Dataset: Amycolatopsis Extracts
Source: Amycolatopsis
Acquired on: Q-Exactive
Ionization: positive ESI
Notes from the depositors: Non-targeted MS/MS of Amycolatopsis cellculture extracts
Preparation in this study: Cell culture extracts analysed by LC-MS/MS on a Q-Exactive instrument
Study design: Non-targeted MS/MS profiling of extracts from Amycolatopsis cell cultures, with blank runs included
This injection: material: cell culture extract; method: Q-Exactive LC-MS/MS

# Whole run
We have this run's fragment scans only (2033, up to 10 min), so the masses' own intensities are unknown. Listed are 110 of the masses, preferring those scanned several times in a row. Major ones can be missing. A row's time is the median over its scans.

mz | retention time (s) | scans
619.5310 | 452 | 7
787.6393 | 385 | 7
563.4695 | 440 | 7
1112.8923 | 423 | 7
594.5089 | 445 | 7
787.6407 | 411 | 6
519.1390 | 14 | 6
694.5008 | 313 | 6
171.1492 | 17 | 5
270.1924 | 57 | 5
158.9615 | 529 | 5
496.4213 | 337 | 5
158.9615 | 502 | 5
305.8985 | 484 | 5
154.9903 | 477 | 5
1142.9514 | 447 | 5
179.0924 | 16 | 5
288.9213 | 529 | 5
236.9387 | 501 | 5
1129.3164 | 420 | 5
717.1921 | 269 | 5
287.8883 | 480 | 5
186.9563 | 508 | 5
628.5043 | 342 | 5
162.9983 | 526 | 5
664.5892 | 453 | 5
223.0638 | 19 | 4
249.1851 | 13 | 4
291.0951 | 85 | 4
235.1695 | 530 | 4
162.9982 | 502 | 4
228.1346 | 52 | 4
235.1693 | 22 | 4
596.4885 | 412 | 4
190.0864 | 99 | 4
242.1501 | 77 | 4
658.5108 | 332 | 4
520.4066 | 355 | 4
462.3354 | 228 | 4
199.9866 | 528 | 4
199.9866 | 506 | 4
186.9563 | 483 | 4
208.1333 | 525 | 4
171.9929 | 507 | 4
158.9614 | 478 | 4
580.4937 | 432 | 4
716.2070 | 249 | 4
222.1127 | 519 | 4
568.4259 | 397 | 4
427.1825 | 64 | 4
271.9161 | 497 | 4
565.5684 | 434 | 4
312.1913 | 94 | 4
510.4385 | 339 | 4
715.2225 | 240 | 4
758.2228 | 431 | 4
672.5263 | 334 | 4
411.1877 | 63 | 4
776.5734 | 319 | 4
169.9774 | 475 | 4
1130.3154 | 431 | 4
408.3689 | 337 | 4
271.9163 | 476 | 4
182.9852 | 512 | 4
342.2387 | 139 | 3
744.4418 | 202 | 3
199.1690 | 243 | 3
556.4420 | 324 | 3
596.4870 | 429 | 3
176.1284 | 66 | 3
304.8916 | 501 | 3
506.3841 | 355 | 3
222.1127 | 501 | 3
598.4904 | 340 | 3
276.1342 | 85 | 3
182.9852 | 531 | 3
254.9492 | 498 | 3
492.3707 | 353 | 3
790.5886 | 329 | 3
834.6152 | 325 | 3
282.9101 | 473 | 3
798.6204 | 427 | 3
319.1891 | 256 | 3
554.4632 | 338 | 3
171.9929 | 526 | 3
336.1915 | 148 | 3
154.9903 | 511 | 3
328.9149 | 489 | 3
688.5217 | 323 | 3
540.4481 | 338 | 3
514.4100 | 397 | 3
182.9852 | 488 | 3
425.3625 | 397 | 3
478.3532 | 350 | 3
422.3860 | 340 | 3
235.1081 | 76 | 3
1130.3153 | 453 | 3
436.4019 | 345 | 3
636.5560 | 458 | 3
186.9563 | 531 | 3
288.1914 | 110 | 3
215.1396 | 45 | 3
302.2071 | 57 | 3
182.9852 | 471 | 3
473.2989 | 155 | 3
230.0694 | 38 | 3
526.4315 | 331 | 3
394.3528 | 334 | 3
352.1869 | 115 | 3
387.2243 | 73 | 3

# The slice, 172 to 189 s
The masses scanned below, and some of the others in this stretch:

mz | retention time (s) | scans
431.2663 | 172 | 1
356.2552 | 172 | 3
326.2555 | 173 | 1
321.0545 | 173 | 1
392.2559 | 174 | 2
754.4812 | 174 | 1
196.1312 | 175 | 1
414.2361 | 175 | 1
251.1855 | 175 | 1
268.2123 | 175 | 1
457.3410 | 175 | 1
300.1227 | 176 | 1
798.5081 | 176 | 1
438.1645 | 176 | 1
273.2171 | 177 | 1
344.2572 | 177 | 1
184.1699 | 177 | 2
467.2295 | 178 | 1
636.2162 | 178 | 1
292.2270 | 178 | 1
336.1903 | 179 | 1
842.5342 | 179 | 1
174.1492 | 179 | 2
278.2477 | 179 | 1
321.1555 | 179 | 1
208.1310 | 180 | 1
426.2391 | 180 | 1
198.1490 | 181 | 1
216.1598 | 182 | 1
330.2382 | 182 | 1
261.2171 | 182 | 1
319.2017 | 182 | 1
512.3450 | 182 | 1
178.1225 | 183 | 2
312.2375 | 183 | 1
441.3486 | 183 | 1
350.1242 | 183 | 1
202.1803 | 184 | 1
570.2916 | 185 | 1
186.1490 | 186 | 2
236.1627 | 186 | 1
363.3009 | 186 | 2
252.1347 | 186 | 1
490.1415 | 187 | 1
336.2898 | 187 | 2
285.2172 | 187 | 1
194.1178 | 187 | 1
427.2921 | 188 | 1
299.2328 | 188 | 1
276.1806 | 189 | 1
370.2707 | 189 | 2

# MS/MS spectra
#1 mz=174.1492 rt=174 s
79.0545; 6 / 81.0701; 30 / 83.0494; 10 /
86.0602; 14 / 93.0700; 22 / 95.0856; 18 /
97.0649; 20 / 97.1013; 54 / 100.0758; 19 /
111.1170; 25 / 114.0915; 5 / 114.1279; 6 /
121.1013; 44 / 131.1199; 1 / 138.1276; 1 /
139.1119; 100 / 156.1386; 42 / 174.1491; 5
Composition C9H20NO2+; not identified further. Likely class: Fatty Acyls.
Peak assignments: 174.1491 = C9H20NO2+ (precursor); 156.1386 = C9H18NO+; 139.1119 = C9H15O+; 121.1013 = C9H13+; 114.1279 = C7H16N+; 114.0915 = C6H12NO+; 111.1170 = C8H15+; 100.0758 = C5H10NO+; 97.1013 = C7H13+; 97.0649 = C6H9O+; 95.0856 = C7H11+; 93.0700 = C7H9+; 86.0602 = C4H8NO+; 83.0494 = C5H7O+; 81.0701 = C6H9+; 79.0545 = C6H7+

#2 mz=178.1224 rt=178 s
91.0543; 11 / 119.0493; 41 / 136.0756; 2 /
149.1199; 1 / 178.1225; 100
Composition C11H16NO+; not identified further.
Peak assignments: 178.1225 = C11H16NO+ (precursor); 136.0756 = C8H10NO+; 119.0493 = C8H7O+; 91.0543 = C7H7+

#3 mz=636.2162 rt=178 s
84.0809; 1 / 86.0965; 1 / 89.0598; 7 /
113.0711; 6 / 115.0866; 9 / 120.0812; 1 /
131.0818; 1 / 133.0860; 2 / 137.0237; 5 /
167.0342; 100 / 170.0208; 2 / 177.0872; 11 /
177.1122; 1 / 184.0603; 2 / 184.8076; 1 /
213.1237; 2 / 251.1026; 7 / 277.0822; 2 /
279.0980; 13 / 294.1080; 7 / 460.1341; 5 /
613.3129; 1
Fragments with one fitting formula: 115.0866 C5H11N2O+, 113.0711 C5H9N2O+, 89.0598 C4H9O2+. No formula scored well. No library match.

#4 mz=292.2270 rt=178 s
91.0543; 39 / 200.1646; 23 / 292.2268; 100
Ion C18H30NO2+, likely [M]+ of C18H30NO2; structure open.
Structure candidates, most likely first: C[N+](C)(CCCCCCCCC(=O)O)Cc1ccccc1 as [M]+ (in silico), p=14%; 11-(benzylamino)undecanoic acid, O=C(O)CCCCCCCCCCNCc1ccccc1 as [M+H]+, p=3%; other, p=83%
Peak assignments: 292.2268 = C18H30NO2+ (precursor); 200.1646 = C11H22NO2+; 91.0543 = C7H7+

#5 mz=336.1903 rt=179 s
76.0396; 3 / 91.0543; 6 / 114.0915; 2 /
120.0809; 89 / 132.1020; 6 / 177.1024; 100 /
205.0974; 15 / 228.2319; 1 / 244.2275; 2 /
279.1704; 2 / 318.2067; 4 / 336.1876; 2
Ion C17H26N3O4+, likely [M+H]+ of C17H25N3O4; structure open.
Structure candidates for C17H25N3O4 [M+H]+, most likely first: Gly-Phe-Leu, CC(C)CC(NC(=O)C(Cc1ccccc1)NC(=O)CN)C(=O)O, p=20%; Gly-Phe-Ile, CCC(C)C(NC(=O)C(Cc1ccccc1)NC(=O)CN)C(=O)O, p=6%; Phe-Gly-Leu, CC(C)CC(NC(=O)CNC(=O)C(N)Cc1ccccc1)C(=O)O, p=3%; other, p=71%
Peak assignments: 205.0974 = C11H13N2O2+; 177.1024 = C10H13N2O+; 132.1020 = C6H14NO2+; 120.0809 = C8H10N+; 91.0543 = C7H7+

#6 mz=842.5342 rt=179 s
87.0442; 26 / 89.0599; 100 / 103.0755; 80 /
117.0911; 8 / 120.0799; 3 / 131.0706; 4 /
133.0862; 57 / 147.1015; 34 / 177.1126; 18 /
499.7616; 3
Ion C37H80NO19+, likely [M+NH4]+ of C37H76O19; structure open.
Structure candidates for C37H76O19 [M+NH4]+, most likely first: COCCOCCOCCOCCOCCOCCOCCOCCOCCOCCOCCOCCOCCOCCOCCOCCOCCOCCO, p=49%; other, p=51%
Peak assignments: 177.1126 = C8H17O4+; 147.1015 = C7H15O3+; 133.0862 = C6H13O3+; 117.0911 = C6H13O2+; 103.0755 = C5H11O2+; 89.0599 = C4H9O2+; 87.0442 = C4H7O2+

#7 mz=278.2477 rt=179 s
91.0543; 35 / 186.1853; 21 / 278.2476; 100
Ion C18H32NO+, likely [M+H]+ of C18H31NO; structure open.
Peak assignments: 278.2476 = C18H32NO+ (precursor); 186.1853 = C11H24NO+; 91.0543 = C7H7+

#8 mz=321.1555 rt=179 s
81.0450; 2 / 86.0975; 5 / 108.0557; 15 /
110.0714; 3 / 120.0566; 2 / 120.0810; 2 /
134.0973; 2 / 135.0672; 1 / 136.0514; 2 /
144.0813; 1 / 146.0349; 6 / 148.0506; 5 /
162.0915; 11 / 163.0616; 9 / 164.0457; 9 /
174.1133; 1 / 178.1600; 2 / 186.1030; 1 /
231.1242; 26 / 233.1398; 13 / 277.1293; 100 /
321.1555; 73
Fragments with one fitting formula: 108.0557 C5H6N3+. Formula candidates: C15H21N4O4+ 0.37. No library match.

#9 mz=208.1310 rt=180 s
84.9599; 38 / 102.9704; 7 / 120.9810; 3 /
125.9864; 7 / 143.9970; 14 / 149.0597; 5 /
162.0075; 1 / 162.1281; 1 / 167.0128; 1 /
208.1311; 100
Composition C10H19NNaO2+; not identified further. Another ion of the same compound would help confirm this.

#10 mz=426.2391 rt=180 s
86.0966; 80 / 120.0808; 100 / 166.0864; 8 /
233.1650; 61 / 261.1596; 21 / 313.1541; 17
Ion C24H32N3O4+, likely [M+H]+ of C24H31N3O4; structure open. Likely class: Polypeptides.
Structure candidates for C24H31N3O4 [M+H]+, most likely first: Phe-Leu-Phe, CC(C)CC(NC(=O)C(N)Cc1ccccc1)C(=O)NC(Cc1ccccc1)C(=O)O, p=25%; Leu-Phe-Phe, CC(C)CC(N)C(=O)NC(Cc1ccccc1)C(=O)NC(Cc1ccccc1)C(=O)O, p=14%; Phe-Phe-Leu, CC(C)CC(NC(=O)C(Cc1ccccc1)NC(=O)C(N)Cc1ccccc1)C(=O)O, p=4%; Phe-Ile-Phe, CCC(C)C(NC(=O)C(N)Cc1ccccc1)C(=O)NC(Cc1ccccc1)C(=O)O, p=3%; other, p=54%
Peak assignments: 313.1541 = C18H21N2O3+; 261.1596 = C15H21N2O2+; 233.1650 = C14H21N2O+; 166.0864 = C9H12NO2+; 120.0808 = C8H10N+; 86.0966 = C5H12N+

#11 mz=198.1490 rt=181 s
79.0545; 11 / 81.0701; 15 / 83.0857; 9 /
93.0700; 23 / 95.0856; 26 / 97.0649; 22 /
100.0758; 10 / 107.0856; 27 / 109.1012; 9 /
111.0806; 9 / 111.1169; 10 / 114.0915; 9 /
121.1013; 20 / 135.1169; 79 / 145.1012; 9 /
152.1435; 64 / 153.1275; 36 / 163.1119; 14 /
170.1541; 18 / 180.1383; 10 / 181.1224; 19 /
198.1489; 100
Composition C11H20NO2+; not identified further.
Peak assignments: 198.1489 = C11H20NO2+ (precursor); 181.1224 = C11H17O2+; 180.1383 = C11H18NO+; 170.1541 = C10H20NO+; 163.1119 = C11H15O+; 153.1275 = C10H17O+; 152.1435 = C10H18N+; 145.1012 = C11H13+; 135.1169 = C10H15+; 121.1013 = C9H13+; 114.0915 = C6H12NO+; 111.1169 = C8H15+; 111.0806 = C7H11O+; 109.1012 = C8H13+; 107.0856 = C8H11+; 100.0758 = C5H10NO+; 97.0649 = C6H9O+; 95.0856 = C7H11+; 93.0700 = C7H9+; 83.0857 = C6H11+; 81.0701 = C6H9+; 79.0545 = C6H7+

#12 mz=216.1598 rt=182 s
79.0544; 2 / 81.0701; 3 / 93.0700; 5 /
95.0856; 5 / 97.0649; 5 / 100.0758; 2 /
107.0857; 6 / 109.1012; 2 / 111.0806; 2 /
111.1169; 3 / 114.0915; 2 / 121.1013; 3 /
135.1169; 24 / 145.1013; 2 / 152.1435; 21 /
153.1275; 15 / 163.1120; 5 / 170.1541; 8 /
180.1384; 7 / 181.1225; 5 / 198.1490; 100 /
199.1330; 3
Ion C11H22NO3+, likely [M+H]+ of C11H21NO3; structure open.
Structure candidates for C11H21NO3 [M+H]+, most likely first: 11-amino-11-oxoundecanoic acid, NC(=O)CCCCCCCCCC(=O)O (in silico), p=19%; 11-amino-2-oxoundecanoic acid, NCCCCCCCCCC(=O)C(=O)O, p=3%; other, p=78%
Peak assignments: 198.1490 = C11H20NO2+; 181.1225 = C11H17O2+; 180.1384 = C11H18NO+; 170.1541 = C10H20NO+; 163.1120 = C11H15O+; 153.1275 = C10H17O+; 152.1435 = C10H18N+; 135.1169 = C10H15+; 107.0857 = C8H11+; 97.0649 = C6H9O+; 95.0856 = C7H11+; 93.0700 = C7H9+

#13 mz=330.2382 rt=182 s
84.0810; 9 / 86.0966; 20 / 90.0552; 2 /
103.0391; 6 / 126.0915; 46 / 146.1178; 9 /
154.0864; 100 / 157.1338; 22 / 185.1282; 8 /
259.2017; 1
Ion C16H32N3O4+, likely [M+H]+ of C16H31N3O4; structure open.
Peak assignments: 185.1282 = C9H17N2O2+; 157.1338 = C8H17N2O+; 154.0864 = C8H12NO2+; 146.1178 = C7H16NO2+; 126.0915 = C7H12NO+; 103.0391 = C4H7O3+; 86.0966 = C5H12N+; 84.0810 = C5H10N+

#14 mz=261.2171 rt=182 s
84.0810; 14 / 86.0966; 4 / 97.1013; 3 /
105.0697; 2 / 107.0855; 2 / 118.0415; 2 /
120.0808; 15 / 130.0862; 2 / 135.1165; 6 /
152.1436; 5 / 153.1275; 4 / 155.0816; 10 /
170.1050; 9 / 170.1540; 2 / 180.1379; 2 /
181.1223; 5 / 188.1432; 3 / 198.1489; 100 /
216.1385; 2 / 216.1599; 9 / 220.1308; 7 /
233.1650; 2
Composition C13H29N2O3+; not identified further.
Structure candidates for C13H25NO3 [M+NH4]+, most likely first: CN(C)C(=O)CCCCCCCCCC(=O)O (in silico), p=17%; 11-(ethylamino)-11-oxoundecanoic acid, CCNC(=O)CCCCCCCCCC(=O)O, p=5%; other, p=78%
Peak assignments: 216.1599 = C11H22NO3+; 198.1489 = C11H20NO2+; 152.1436 = C10H18N+; 135.1165 = C10H15+; 120.0808 = C8H10N+; 86.0966 = C5H12N+; 84.0810 = C5H10N+

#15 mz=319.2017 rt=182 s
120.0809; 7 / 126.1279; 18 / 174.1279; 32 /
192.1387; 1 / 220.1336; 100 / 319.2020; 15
Ion formula probably C18H27N2O3+.
Peak assignments: 319.2020 = C18H27N2O3+ (precursor); 220.1336 = C13H18NO2+; 174.1279 = C12H16N+; 126.1279 = C8H16N+; 120.0809 = C8H10N+

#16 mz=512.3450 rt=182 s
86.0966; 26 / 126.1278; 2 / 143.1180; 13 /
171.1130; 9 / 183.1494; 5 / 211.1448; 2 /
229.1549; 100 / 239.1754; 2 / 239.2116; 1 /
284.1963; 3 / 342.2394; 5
Ion C25H46N5O6+, likely [M+H]+ of C25H45N5O6; structure open.
Peak assignments: 342.2394 = C17H32N3O4+; 229.1549 = C11H21N2O3+; 183.1494 = C10H19N2O+; 171.1130 = C8H15N2O2+; 143.1180 = C7H15N2O+; 86.0966 = C5H12N+

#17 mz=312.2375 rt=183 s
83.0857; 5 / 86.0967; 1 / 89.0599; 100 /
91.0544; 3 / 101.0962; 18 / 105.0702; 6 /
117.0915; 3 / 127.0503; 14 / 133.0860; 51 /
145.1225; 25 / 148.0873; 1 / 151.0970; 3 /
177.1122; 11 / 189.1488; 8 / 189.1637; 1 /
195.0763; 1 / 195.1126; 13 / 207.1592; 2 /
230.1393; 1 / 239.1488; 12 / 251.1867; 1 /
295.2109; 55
[M+NH4]+ of C14H30O6, probably 2-[2-[2-[2-(2-butoxyethoxy)ethoxy]ethoxy]ethoxy]ethanol, CCCCOCCOCCOCCOCCOCCO. Likely class: Organooxygen compounds.
Structure candidates for C14H30O6 [M+NH4]+, most likely first: 2-[2-[2-[2-(2-butoxyethoxy)ethoxy]ethoxy]ethoxy]ethanol, CCCCOCCOCCOCCOCCOCCO, p=72%; other, p=28%
Peak assignments: 295.2109 = C14H31O6+; 239.1488 = C10H23O6+ (piece *OCCOCCOCCOCCOCCO); 145.1225 = C8H17O2+ (piece *CCOCCOCCCC); 133.0860 = C6H13O3+ (piece *CCOCCOCCO); 105.0702 = C8H9+; 101.0962 = C6H13O+ (piece *CCOCCCC); 89.0599 = C4H9O2+ (piece *CCOCCO); 83.0857 = C6H11+

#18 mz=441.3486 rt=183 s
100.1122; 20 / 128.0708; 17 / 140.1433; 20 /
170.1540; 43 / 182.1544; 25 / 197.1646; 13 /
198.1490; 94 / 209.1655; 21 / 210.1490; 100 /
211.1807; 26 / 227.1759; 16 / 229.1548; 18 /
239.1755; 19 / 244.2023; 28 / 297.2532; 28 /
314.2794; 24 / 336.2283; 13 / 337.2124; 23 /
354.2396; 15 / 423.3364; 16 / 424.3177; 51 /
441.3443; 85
Fragments with one fitting formula: 140.1433 C9H18N+, 100.1122 C6H14N+. No formula scored well. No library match.

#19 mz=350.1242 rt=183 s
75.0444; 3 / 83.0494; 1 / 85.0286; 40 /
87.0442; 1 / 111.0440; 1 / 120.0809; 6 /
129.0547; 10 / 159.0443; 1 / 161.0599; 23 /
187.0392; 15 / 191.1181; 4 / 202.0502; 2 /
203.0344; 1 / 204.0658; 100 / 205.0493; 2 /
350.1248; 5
Ion C17H20NO7+, likely [M+H]+ of C17H19NO7; structure open.
Peak assignments: 350.1248 = C17H20NO7+ (precursor); 204.0658 = C11H10NO3+; 187.0392 = C11H7O3+; 161.0599 = C10H9O2+; 129.0547 = C6H9O3+; 120.0809 = C8H10N+; 85.0286 = C4H5O2+

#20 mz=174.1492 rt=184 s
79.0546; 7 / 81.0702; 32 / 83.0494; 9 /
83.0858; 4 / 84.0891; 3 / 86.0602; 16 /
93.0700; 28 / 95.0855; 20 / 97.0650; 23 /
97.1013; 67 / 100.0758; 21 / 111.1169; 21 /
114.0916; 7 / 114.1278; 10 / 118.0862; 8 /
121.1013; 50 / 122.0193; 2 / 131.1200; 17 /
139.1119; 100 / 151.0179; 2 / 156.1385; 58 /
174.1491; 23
Composition C9H20NO2+; not identified further.
Peak assignments: 174.1491 = C9H20NO2+ (precursor); 156.1385 = C9H18NO+; 139.1119 = C9H15O+; 121.1013 = C9H13+; 118.0862 = C5H12NO2+; 114.1278 = C7H16N+; 114.0916 = C6H12NO+; 111.1169 = C8H15+; 100.0758 = C5H10NO+; 97.1013 = C7H13+; 97.0650 = C6H9O+; 95.0855 = C7H11+; 93.0700 = C7H9+; 86.0602 = C4H8NO+; 83.0494 = C5H7O+; 81.0702 = C6H9+; 79.0546 = C6H7+

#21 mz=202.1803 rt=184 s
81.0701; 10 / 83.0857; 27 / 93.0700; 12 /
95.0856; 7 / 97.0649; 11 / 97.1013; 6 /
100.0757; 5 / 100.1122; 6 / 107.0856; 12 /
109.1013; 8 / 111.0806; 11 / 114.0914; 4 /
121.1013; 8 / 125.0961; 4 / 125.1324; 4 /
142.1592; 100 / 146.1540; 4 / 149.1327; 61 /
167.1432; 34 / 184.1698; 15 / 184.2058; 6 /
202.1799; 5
Ion C11H24NO2+, likely [M+H]+ of C11H23NO2; structure open.
Structure candidates for C11H23NO2 [M+H]+, most likely first: 11-hydroxyundecanamide, NC(=O)CCCCCCCCCCO, p=13%; 3-hydroxyundecanamide, CCCCCCCCC(O)CC(N)=O, p=4%; other, p=83%
Peak assignments: 202.1799 = C11H24NO2+ (precursor); 184.1698 = C11H22NO+; 167.1432 = C11H19O+; 149.1327 = C11H17+; 142.1592 = C9H20N+; 125.0961 = C8H13O+; 121.1013 = C9H13+; 114.0914 = C6H12NO+; 111.0806 = C7H11O+; 109.1013 = C8H13+; 107.0856 = C8H11+; 100.1122 = C6H14N+; 100.0757 = C5H10NO+; 97.1013 = C7H13+; 97.0649 = C6H9O+; 95.0856 = C7H11+; 93.0700 = C7H9+; 83.0857 = C6H11+; 81.0701 = C6H9+

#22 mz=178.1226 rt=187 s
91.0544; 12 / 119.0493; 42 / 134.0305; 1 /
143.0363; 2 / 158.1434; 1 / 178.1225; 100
Composition C11H16NO+; not identified further.
Peak assignments: 178.1225 = C11H16NO+ (precursor); 119.0493 = C8H7O+; 91.0544 = C7H7+

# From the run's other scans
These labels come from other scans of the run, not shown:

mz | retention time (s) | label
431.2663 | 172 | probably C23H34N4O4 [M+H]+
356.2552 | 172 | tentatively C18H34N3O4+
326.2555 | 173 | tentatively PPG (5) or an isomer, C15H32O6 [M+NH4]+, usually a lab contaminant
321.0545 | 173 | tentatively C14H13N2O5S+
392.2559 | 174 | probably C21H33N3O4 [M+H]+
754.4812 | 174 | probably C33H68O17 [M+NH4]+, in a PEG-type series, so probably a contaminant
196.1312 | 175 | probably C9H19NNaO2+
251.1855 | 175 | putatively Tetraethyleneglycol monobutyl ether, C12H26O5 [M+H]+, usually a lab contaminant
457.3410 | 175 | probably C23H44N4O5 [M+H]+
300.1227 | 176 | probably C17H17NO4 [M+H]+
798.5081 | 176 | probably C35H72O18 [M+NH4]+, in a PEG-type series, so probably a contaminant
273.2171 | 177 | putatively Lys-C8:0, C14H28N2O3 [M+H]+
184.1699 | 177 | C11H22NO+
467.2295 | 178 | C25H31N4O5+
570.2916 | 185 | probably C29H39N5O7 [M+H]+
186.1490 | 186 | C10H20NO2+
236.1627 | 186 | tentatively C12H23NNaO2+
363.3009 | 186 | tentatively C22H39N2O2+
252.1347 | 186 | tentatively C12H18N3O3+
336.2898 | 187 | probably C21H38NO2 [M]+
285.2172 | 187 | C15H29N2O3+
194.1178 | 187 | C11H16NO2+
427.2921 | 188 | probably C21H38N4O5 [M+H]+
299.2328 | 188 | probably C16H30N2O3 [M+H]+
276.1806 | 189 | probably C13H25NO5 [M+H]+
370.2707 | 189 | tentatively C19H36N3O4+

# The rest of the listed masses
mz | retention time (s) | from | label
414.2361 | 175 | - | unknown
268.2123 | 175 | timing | probably [M+NH4]+ of the molecule that gives 251.1855 (putatively Tetraethyleneglycol monobutyl ether), usually a lab contaminant
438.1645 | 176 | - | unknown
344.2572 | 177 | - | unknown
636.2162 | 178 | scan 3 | unknown
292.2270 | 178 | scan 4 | probably C18H30NO2 [M]+
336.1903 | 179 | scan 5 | probably C17H25N3O4 [M+H]+
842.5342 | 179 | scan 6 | probably C37H76O19 [M+NH4]+, in a PEG-type series, so probably a contaminant
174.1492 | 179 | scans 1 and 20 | C9H20NO2+
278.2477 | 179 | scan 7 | probably C18H31NO [M+H]+
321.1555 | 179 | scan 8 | unknown
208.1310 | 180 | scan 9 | probably C10H19NNaO2+
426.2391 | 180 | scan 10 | probably C24H31N3O4 [M+H]+
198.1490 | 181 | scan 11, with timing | probably [M+H-H2O]+ of the molecule that gives 216.1598 (C11H21NO3)
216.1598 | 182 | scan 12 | probably C11H21NO3 [M+H]+
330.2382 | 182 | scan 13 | probably C16H31N3O4 [M+H]+
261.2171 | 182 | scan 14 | C13H29N2O3+
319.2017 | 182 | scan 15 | tentatively C18H27N2O3+
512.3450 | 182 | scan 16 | probably C25H45N5O6 [M+H]+
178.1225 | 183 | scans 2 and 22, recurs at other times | C11H16NO+ (perhaps background, or a peak's tail)
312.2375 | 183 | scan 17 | likely 2-[2-[2-[2-(2-butoxyethoxy)ethoxy]ethoxy]ethoxy]ethanol, C14H30O6 [M+NH4]+, usually a lab contaminant
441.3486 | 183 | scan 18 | unknown
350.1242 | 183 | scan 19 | probably C17H19NO7 [M+H]+
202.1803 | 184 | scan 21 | probably C11H23NO2 [M+H]+
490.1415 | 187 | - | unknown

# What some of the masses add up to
- At 175 s, 2 masses probably come from one molecule, putatively Tetraethyleneglycol monobutyl ether (C12H26O5), usually a lab contaminant: 251.1855 [M+H]+ and 268.2123 [M+NH4]+.
- At 182 s, 2 masses probably come from one molecule, C11H21NO3: 216.1598 [M+H]+ and 198.1490 [M+H-H2O]+.